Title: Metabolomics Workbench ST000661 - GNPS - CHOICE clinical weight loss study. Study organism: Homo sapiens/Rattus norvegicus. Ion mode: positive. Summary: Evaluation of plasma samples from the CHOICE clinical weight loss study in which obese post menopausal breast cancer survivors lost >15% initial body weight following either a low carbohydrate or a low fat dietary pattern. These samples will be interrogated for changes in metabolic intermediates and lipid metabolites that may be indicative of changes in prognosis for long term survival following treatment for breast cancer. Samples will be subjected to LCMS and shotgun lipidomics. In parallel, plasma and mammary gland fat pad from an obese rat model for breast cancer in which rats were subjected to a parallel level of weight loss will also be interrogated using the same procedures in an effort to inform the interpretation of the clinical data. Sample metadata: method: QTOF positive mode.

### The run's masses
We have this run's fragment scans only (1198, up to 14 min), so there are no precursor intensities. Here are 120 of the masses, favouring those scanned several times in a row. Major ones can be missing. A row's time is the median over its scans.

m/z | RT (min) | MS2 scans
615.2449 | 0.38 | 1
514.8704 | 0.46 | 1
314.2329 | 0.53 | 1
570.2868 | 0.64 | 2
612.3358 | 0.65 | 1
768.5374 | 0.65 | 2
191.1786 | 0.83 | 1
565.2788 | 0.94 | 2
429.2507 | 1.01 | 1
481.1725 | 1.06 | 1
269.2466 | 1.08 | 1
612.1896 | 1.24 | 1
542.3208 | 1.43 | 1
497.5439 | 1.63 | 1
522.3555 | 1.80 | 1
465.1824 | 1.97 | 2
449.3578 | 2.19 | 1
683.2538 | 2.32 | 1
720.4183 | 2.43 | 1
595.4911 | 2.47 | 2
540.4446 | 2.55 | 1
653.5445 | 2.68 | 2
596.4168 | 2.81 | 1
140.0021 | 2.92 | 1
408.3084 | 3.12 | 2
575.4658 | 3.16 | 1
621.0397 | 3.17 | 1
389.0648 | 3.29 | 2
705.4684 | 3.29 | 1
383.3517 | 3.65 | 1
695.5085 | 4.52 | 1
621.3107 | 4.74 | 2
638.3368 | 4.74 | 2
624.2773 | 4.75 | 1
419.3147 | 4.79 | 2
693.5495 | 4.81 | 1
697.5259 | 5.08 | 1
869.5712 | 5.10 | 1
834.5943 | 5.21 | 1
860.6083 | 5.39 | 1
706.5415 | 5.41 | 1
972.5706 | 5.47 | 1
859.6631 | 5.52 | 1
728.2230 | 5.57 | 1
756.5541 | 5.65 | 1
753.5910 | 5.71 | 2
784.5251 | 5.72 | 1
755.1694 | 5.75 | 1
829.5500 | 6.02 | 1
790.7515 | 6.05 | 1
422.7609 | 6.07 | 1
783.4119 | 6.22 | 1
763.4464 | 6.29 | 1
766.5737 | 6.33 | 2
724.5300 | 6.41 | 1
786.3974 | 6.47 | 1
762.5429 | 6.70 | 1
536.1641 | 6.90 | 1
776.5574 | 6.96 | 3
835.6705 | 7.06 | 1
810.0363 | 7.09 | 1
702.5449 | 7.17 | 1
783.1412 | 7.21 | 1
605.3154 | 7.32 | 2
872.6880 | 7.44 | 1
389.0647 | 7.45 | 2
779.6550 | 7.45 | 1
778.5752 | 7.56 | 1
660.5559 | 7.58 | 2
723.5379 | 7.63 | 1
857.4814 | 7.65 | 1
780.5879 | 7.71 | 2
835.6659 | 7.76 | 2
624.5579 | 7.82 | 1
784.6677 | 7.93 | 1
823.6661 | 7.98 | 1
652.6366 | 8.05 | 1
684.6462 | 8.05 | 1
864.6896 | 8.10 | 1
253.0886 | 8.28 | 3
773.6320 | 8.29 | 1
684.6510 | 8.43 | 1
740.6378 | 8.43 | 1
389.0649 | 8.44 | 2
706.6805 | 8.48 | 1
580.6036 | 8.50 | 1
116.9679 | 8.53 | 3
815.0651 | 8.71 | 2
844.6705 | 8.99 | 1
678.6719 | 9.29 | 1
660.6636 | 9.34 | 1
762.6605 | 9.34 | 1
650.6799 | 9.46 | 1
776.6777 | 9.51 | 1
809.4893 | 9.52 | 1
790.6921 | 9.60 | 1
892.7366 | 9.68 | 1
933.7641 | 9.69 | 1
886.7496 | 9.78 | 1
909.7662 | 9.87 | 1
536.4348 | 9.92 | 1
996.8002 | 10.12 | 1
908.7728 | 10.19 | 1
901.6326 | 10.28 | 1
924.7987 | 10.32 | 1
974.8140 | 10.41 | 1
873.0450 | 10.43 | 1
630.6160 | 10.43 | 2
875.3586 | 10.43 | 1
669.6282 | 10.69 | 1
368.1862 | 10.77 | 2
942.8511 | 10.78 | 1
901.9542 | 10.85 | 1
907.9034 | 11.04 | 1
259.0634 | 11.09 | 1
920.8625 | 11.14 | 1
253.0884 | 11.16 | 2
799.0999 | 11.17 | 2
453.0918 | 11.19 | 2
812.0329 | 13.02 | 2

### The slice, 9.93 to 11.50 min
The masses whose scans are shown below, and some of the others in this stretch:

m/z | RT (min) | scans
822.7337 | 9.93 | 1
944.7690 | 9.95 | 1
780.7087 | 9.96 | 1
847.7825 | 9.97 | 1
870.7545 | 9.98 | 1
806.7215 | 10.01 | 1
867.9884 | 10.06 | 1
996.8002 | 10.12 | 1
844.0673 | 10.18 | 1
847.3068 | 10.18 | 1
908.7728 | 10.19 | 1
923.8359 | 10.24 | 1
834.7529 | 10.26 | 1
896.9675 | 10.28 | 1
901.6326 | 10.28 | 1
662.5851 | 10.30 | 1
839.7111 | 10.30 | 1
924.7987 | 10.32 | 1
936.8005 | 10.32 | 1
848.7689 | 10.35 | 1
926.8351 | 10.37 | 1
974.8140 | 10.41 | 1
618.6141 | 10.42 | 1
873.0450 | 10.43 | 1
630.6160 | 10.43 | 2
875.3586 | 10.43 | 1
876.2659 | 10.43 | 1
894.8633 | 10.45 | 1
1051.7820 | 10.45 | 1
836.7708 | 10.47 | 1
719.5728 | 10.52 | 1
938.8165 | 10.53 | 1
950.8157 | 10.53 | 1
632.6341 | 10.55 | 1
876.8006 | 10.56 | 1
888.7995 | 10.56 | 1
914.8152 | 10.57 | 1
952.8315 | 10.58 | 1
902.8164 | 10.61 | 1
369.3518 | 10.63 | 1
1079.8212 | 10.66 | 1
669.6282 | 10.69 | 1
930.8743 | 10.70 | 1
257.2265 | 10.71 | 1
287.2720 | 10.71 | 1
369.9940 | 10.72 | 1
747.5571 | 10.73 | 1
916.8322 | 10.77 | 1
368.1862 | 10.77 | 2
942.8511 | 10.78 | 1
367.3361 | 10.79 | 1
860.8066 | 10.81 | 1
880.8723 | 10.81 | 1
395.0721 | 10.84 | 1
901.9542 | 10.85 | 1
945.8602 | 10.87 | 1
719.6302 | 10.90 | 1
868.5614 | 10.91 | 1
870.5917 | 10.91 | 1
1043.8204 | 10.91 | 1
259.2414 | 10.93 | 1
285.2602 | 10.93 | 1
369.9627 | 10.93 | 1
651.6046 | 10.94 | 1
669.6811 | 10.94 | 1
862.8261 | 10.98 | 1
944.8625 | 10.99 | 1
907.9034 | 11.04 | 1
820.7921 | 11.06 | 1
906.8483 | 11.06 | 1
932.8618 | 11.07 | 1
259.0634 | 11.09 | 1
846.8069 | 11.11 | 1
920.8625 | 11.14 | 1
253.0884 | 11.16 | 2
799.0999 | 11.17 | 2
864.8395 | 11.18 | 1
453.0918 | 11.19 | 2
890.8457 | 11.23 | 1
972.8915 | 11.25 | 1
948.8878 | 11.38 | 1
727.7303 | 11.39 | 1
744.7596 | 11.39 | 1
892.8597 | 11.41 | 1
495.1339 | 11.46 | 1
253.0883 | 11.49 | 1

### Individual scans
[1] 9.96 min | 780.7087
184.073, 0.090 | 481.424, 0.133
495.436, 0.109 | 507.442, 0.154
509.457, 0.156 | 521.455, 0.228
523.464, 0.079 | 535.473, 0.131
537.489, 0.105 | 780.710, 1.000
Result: The ion is best explained as C48H94NO6+.
Peak formulas, by exact mass:
481.424 C30H57O4+
507.442 C32H59O4+
509.457 C32H61O4+
521.455 C33H61O4+
535.473 C34H63O4+
537.489 C34H65O4+
780.710 C48H94NO6+ (precursor)

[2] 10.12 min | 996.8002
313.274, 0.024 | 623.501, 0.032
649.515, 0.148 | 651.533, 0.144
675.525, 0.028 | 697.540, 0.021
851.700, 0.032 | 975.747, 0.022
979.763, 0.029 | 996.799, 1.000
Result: The ion is C65H106NO6+. Confidence 0.96. Class: Glycerolipids.
Peak formulas, by exact mass:
313.274 C19H37O3+
623.501 C41H67O4+
651.533 C43H71O4+
675.525 C44H69NO4+•
697.540 C44H73O6+
851.700 C54H93NO6+•
996.799 C65H106NO6+ (precursor)

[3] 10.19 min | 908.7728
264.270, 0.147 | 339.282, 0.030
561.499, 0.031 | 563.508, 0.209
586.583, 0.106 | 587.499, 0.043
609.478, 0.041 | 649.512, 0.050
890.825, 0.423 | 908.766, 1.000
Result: The ion is C58H102NO6+. A better scan would help confirm this.

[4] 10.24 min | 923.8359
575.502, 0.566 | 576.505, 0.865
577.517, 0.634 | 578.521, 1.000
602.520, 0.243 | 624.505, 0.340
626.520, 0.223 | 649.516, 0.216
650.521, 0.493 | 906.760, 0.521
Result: Best ion formula, uncertain: C59H112NaO5+. Another ion of the same compound would help confirm this.

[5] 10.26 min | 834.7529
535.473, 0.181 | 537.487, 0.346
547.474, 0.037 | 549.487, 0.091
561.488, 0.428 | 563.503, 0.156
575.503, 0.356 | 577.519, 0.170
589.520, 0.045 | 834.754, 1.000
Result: [M+NH4]+ of TG 49:2, C52H96O6 (rule-based lipid annotation).
Peak formulas, by exact mass:
535.473 C34H63O4+
537.487 C34H65O4+
547.474 C35H63O4+
549.487 C35H65O4+
561.488 C36H65O4+
563.503 C36H67O4+
575.503 C37H67O4+
577.519 C37H69O4+
589.520 C38H69O4+
834.754 C52H100NO6+ (precursor)

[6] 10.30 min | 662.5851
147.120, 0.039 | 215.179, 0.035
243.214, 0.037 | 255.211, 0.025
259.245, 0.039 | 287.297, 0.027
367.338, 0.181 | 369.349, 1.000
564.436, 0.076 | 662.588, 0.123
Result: CE 18:4, C45H72O2, [M+NH4]+; cholesteryl ester by its class-specific fragments. Double-bond position and branching are not determined.
Peak formulas, by exact mass:
367.338 C27H43+
662.588 C45H76NO2+ (precursor)

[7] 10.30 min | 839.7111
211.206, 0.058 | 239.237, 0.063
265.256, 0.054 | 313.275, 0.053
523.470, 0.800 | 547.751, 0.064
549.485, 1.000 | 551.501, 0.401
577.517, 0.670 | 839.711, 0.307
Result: Elutes with scan 5, and the two masses fit one molecule, C52H96O6, as [M+NH4]+ there and [M+Na]+ here. The ion is then C52H96NaO6+.
Peak formulas, by exact mass:
211.206 C14H27O+
239.237 C16H31O+
313.275 C19H37O3+
523.470 C31H64NaO4+
549.485 C33H66NaO4+
839.711 C52H96NaO6+ (precursor)

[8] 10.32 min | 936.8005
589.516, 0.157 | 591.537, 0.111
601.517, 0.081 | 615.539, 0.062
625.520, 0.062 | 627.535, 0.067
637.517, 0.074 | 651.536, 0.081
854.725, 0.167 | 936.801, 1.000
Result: The ion is C60H106NO6+. Confidence 0.98. Class: Glycerolipids.
Peak formulas, by exact mass:
591.537 C38H71O4+
601.517 C39H69O4+
625.520 C41H69O4+
627.535 C41H71O4+
637.517 C42H69O4+
651.536 C43H71O4+
854.725 C54H96NO6+
936.801 C60H106NO6+ (precursor)

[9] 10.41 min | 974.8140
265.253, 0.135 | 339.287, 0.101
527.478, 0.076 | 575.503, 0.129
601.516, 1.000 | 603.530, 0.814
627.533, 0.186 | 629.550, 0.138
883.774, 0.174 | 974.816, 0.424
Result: The ion is C63H108NO6+.

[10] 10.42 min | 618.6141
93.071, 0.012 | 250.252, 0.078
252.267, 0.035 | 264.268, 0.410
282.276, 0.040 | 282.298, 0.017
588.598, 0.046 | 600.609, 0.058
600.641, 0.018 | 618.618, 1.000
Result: C41H80NO2+; most likely C41H81NO3 as [M+H-H2O]+. No structure assigned. Confidence 0.99. Class: Sphingolipids.
Peak formulas, by exact mass:
250.252 C17H32N+
264.268 C18H34N+
600.609 C41H78NO+
618.618 C41H80NO2+ (precursor)

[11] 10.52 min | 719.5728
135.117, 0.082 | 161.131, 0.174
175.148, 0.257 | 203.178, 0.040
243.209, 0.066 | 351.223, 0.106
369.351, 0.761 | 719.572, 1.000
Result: Likely the lipid CE 22:6 (C49H76O2, [M+Na]+). Confidence 0.75.
Peak formulas, by exact mass:
135.117 C10H15+
175.148 C13H19+
719.572 C49H76NaO2+ (precursor)

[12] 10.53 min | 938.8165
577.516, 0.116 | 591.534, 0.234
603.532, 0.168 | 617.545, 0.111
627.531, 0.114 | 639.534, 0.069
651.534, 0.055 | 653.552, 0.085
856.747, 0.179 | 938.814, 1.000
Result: [M+NH4]+ of TG 57:6, C60H104O6 (rule-based lipid annotation). Only the total of carbons and double bonds is known.
Peak formulas, by exact mass:
591.534 C38H71O4+
603.532 C39H71O4+
639.534 C42H71O4+
651.534 C43H71O4+
653.552 C43H73O4+
938.814 C60H108NO6+ (precursor)

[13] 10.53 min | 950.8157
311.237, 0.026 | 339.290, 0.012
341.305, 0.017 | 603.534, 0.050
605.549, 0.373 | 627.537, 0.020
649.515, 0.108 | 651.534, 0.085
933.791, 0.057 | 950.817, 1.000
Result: Level 3: TG 58:7 | C61H104O6 | [M+NH4]+. Only the total of carbons and double bonds is known.
Peak formulas, by exact mass:
311.237 C22H31O+
341.305 C21H41O3+
603.534 C39H71O4+
605.549 C39H73O4+
627.537 C41H71O4+
651.534 C43H71O4+
933.791 C61H105O6+
950.817 C61H108NO6+ (precursor)

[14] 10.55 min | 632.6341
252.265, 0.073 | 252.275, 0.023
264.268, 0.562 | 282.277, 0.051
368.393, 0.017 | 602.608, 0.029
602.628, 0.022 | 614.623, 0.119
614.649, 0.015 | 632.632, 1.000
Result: Best ion formula, uncertain: C42H82NO2+. Confidence 0.81. Class: Sphingolipids. A better scan would help confirm this.
Peak formulas, by exact mass:
264.268 C18H34N+
614.623 C42H80NO+
632.632 C42H82NO2+ (precursor)

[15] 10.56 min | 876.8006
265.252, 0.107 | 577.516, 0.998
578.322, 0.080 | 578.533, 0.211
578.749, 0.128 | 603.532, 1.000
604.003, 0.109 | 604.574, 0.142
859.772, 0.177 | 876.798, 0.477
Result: triacylglycerol; TG 52:2; C55H102O6; [M+NH4]+.
Peak formulas, by exact mass:
265.252 C18H33O+
859.772 C55H103O6+
876.798 C55H106NO6+ (precursor)

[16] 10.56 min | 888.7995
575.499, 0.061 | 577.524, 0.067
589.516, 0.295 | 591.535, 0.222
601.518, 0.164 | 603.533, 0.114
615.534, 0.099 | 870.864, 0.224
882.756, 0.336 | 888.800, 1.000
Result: Lipid: TG 53:3 (C56H102O6, [M+NH4]+). Sum composition; the individual chains are not resolved.
Peak formulas, by exact mass:
591.535 C38H71O4+
601.518 C39H69O4+
603.533 C39H71O4+
615.534 C40H71O4+
888.800 C56H106NO6+ (precursor)

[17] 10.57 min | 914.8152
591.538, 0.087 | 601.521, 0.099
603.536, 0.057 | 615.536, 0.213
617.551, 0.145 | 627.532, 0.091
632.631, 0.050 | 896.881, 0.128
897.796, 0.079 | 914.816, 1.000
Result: [M+NH4]+ of TG 55:4, C58H104O6 (rule-based lipid annotation). Only the total of carbons and double bonds is known.
Peak formulas, by exact mass:
591.538 C38H71O4+
601.521 C39H69O4+
603.536 C39H71O4+
615.536 C40H71O4+
617.551 C40H73O4+
897.796 C58H105O6+
914.816 C58H108NO6+ (precursor)

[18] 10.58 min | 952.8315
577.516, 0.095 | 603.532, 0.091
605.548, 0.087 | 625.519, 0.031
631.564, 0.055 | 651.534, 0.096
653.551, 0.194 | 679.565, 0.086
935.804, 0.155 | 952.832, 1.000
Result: Lipid: TG 58:6 (C61H106O6, [M+NH4]+). Sum composition; the individual chains are not resolved.
Peak formulas, by exact mass:
603.532 C39H71O4+
605.548 C39H73O4+
625.519 C41H69O4+
631.564 C41H75O4+
651.534 C43H71O4+
653.551 C43H73O4+
679.565 C45H75O4+
935.804 C61H107O6+
952.832 C61H110NO6+ (precursor)

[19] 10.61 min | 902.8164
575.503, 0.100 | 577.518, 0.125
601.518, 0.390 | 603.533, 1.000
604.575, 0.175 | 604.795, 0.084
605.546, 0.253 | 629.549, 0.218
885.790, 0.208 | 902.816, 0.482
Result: triacylglycerol; TG 54:3; C57H104O6; [M+NH4]+.
Peak formulas, by exact mass:
575.503 C37H67O4+
577.518 C37H69O4+
601.518 C39H69O4+
603.533 C39H71O4+
629.549 C41H73O4+
885.790 C57H105O6+
902.816 C57H108NO6+ (precursor)

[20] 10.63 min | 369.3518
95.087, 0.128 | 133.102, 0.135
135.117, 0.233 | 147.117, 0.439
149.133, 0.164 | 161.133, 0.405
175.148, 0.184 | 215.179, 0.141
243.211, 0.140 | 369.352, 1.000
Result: The ion is C27H45+. Confidence 1.00. Class: Steroids and steroid derivatives.
Peak formulas, by exact mass:
133.102 C10H13+
135.117 C10H15+
147.117 C11H15+
149.133 C11H17+
161.133 C12H17+
175.148 C13H19+
215.179 C16H23+
243.211 C18H27+
369.352 C27H45+ (precursor)

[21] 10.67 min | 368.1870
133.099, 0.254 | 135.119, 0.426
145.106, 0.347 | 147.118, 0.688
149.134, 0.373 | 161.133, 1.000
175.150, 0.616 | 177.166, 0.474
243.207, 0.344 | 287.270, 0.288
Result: Best ion formula, uncertain: C22H26NO4+. A better scan would help confirm this. Much of the strong signal is not assigned to this ion.

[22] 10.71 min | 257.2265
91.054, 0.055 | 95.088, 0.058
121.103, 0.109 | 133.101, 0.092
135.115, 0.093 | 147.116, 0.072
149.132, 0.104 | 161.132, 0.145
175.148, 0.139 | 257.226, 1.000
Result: Best ion formula, uncertain: C19H29+.

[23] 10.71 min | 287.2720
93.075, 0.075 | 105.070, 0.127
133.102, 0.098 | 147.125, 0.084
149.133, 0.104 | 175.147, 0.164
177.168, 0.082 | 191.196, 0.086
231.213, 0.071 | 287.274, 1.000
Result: The ion is C21H35+. A better scan would help confirm this.

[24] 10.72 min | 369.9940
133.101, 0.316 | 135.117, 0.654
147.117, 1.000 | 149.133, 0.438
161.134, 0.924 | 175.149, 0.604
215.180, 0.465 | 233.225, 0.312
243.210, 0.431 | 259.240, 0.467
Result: Low-mass fragments fit 161.134 C12H17+, 149.133 C11H17+, 147.117 C11H15+, 135.117 C10H15+, 133.101 C10H13+.

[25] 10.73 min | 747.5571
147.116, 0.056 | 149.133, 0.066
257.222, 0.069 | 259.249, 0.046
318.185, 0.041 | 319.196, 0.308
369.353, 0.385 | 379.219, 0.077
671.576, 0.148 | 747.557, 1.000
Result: Low-mass fragments fit 149.133 C11H17+, 147.116 C11H15+.

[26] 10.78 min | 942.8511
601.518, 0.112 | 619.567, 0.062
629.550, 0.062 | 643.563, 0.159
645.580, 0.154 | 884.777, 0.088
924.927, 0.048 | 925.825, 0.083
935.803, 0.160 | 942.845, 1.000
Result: The ion is C60H112NO6+. Confidence 0.98. Class: Glycerolipids.
Peak formulas, by exact mass:
601.518 C39H69O4+
619.567 C40H75O4+
629.550 C41H73O4+
643.563 C42H75O4+
645.580 C42H77O4+
925.825 C60H109O6+
942.845 C60H112NO6+ (precursor)

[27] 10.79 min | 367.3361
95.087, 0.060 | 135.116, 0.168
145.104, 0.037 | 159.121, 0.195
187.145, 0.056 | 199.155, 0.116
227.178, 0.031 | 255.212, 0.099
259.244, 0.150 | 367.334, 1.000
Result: Best ion formula, uncertain: C27H43+.

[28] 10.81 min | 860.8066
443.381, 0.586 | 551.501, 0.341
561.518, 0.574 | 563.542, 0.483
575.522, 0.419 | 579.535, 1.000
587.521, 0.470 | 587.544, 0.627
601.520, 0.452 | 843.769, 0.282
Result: C55H106NO5+; most likely C55H102O5 as [M+NH4]+. No structure assigned.

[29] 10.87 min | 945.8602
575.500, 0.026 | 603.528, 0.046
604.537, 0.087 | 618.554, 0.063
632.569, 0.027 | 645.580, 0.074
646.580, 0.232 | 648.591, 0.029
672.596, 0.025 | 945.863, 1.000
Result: Best ion formula, uncertain: C59H113N2O6+. Another ion of the same compound would help confirm this. Confidence 0.86.
Peak formulas, by exact mass:
575.500 C32H67N2O6+
646.580 C41H76NO4+
648.591 C41H78NO4+
672.596 C43H78NO4+
945.863 C59H113N2O6+ (precursor)

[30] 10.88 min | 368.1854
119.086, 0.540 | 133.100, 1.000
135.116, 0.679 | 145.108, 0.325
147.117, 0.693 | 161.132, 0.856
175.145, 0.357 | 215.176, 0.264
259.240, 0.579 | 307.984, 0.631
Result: Best ion formula, uncertain: C22H26NO4+.

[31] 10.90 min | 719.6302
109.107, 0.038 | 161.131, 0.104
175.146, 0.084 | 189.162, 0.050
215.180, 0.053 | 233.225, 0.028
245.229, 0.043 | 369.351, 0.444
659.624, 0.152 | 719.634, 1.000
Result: [M+H]+ of C49H82O3; a weak lead is CCCCCc1oc(CCCCCCCCCCC(=O)OC2CCC3(C)C(=CCC4C3CCC3(C)C(C(C)CCCC(C)C)CCC43)C2)c(C)c1C or something close to it. Confidence 0.51. Class: Steroids and steroid derivatives. A better scan would help confirm this.
Candidates for C49H82O3 [M+H]+, with the chance of each:
CCCCCc1oc(CCCCCCCCCCC(=O)OC2CCC3(C)C(=CCC4C3CCC3(C)C(C(C)CCCC(C)C)CCC43)C2)c(C)c1C, p=0.15
CCCc1oc(CCCCCCCCCCCCC(=O)OC2CCC3(C)C(=CCC4C3CCC3(C)C(C(C)CCCC(C)C)CCC43)C2)c(C)c1C, p=0.11
not listed, p=0.74
Peak formulas, by exact mass:
215.180 C16H23+
369.351 C27H45+
719.634 C49H83O3+ (precursor)

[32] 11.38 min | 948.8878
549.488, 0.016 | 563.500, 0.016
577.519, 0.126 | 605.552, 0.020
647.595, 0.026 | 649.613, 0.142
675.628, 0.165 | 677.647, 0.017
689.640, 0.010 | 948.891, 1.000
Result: C60H118NO6+; most likely C60H114O6 as [M+NH4]+. No structure assigned. Confidence 1.00. Class: Glycerolipids.
Peak formulas, by exact mass:
549.488 C35H65O4+
577.519 C37H69O4+
605.552 C39H73O4+
647.595 C42H79O4+
649.613 C42H81O4+
675.628 C44H83O4+
677.647 C44H85O4+
948.891 C60H118NO6+ (precursor)

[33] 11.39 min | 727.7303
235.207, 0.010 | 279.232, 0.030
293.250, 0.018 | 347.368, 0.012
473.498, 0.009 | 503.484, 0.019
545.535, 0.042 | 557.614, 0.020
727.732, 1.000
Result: Best ion formula, uncertain: C50H95O2+. Another ion of the same compound would help confirm this.

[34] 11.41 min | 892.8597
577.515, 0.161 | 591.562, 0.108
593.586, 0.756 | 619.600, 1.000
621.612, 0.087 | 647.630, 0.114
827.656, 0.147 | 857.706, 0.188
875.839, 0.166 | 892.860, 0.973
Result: Best ion formula, uncertain: C57H112NO5+. What was isolated is the M+2 isotope of that ion.

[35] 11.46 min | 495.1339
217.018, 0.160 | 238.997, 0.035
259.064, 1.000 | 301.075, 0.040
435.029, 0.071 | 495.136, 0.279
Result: Formula candidates: C23H27O10S+, score 0.10.

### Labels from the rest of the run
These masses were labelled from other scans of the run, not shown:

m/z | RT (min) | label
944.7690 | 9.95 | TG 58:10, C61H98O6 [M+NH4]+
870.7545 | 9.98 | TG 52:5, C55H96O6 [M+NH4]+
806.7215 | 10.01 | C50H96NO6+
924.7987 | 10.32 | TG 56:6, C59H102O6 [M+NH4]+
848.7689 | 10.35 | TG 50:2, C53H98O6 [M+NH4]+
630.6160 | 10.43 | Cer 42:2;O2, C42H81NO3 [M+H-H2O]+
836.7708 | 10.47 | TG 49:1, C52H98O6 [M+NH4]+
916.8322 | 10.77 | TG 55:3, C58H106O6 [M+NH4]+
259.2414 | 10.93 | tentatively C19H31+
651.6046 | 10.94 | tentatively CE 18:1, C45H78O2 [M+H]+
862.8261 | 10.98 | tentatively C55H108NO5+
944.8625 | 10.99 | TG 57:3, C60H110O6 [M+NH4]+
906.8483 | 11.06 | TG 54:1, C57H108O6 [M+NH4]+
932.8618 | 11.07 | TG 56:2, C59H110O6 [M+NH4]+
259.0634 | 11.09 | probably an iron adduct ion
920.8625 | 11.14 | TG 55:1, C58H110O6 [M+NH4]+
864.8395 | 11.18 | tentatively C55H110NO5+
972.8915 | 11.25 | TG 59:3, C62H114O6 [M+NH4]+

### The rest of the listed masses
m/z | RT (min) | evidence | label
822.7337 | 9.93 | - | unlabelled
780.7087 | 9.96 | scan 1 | C48H94NO6+
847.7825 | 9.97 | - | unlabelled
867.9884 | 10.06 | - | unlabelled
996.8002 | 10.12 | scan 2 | C65H106NO6+
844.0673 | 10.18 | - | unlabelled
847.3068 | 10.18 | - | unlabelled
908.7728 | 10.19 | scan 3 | probably C58H102NO6+
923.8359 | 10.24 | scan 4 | tentatively C59H112NaO5+
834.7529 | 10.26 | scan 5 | TG 49:2, C52H96O6 [M+NH4]+
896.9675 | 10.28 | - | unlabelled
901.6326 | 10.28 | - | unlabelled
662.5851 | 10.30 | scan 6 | CE 18:4, C45H72O2 [M+NH4]+
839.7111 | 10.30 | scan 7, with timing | probably [M+Na]+ of the molecule that gives 834.7529 (TG 49:2)
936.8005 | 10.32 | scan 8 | C60H106NO6+
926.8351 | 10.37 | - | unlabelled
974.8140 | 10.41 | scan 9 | probably C63H108NO6+
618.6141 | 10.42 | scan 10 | probably C41H81NO3 [M+H-H2O]+
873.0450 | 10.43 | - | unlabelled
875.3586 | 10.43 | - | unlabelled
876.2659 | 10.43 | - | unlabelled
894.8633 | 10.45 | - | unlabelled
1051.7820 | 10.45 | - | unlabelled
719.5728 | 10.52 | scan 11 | likely CE 22:6, C49H76O2 [M+Na]+
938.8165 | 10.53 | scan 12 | TG 57:6, C60H104O6 [M+NH4]+
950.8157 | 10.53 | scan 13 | TG 58:7, C61H104O6 [M+NH4]+
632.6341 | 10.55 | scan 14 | tentatively C42H82NO2+
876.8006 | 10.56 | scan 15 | TG 52:2, C55H102O6 [M+NH4]+
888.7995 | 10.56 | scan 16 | TG 53:3, C56H102O6 [M+NH4]+
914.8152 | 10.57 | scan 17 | TG 55:4, C58H104O6 [M+NH4]+
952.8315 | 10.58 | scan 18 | TG 58:6, C61H106O6 [M+NH4]+
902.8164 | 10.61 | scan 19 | TG 54:3, C57H104O6 [M+NH4]+
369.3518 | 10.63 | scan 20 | C27H45+
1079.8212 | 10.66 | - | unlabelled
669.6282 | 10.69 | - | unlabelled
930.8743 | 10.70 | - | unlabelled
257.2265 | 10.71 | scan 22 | tentatively C19H29+
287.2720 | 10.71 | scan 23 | probably C21H35+
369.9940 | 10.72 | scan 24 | unlabelled
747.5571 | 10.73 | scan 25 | unlabelled
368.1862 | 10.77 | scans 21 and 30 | tentatively C22H26NO4+ (the spectrum may be mixed)
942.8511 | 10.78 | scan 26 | C60H112NO6+
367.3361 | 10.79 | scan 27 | tentatively C27H43+
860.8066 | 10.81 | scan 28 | probably C55H102O5 [M+NH4]+
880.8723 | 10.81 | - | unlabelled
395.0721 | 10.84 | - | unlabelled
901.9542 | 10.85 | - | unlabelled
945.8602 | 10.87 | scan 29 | tentatively C59H113N2O6+
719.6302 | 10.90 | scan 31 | tentatively CCCCCc1oc(CCCCCCCCCCC(=O)OC2CCC3(C)C(=CCC4C3CCC3(C)C(C(C)CCCC(C)C)CCC43)C2)c(C)c1C or an isomer, C49H82O3 [M+H]+
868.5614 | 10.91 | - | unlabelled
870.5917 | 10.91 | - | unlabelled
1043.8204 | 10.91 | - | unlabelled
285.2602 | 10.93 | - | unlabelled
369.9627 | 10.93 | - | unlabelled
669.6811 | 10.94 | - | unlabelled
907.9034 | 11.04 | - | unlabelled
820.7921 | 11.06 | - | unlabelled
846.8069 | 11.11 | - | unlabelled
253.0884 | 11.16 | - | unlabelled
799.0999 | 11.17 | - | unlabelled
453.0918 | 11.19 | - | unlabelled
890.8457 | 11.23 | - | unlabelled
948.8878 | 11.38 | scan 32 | probably C60H114O6 [M+NH4]+
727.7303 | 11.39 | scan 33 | tentatively C50H95O2+
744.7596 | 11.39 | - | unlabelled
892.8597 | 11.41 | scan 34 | perhaps an isotope peak of C57H112NO5+
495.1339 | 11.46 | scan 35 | unlabelled
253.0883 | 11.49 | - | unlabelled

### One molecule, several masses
- At 10.26 min, 2 masses probably come from one molecule, TG 49:2 (C52H96O6): 834.7529 [M+NH4]+ and 839.7111 [M+Na]+.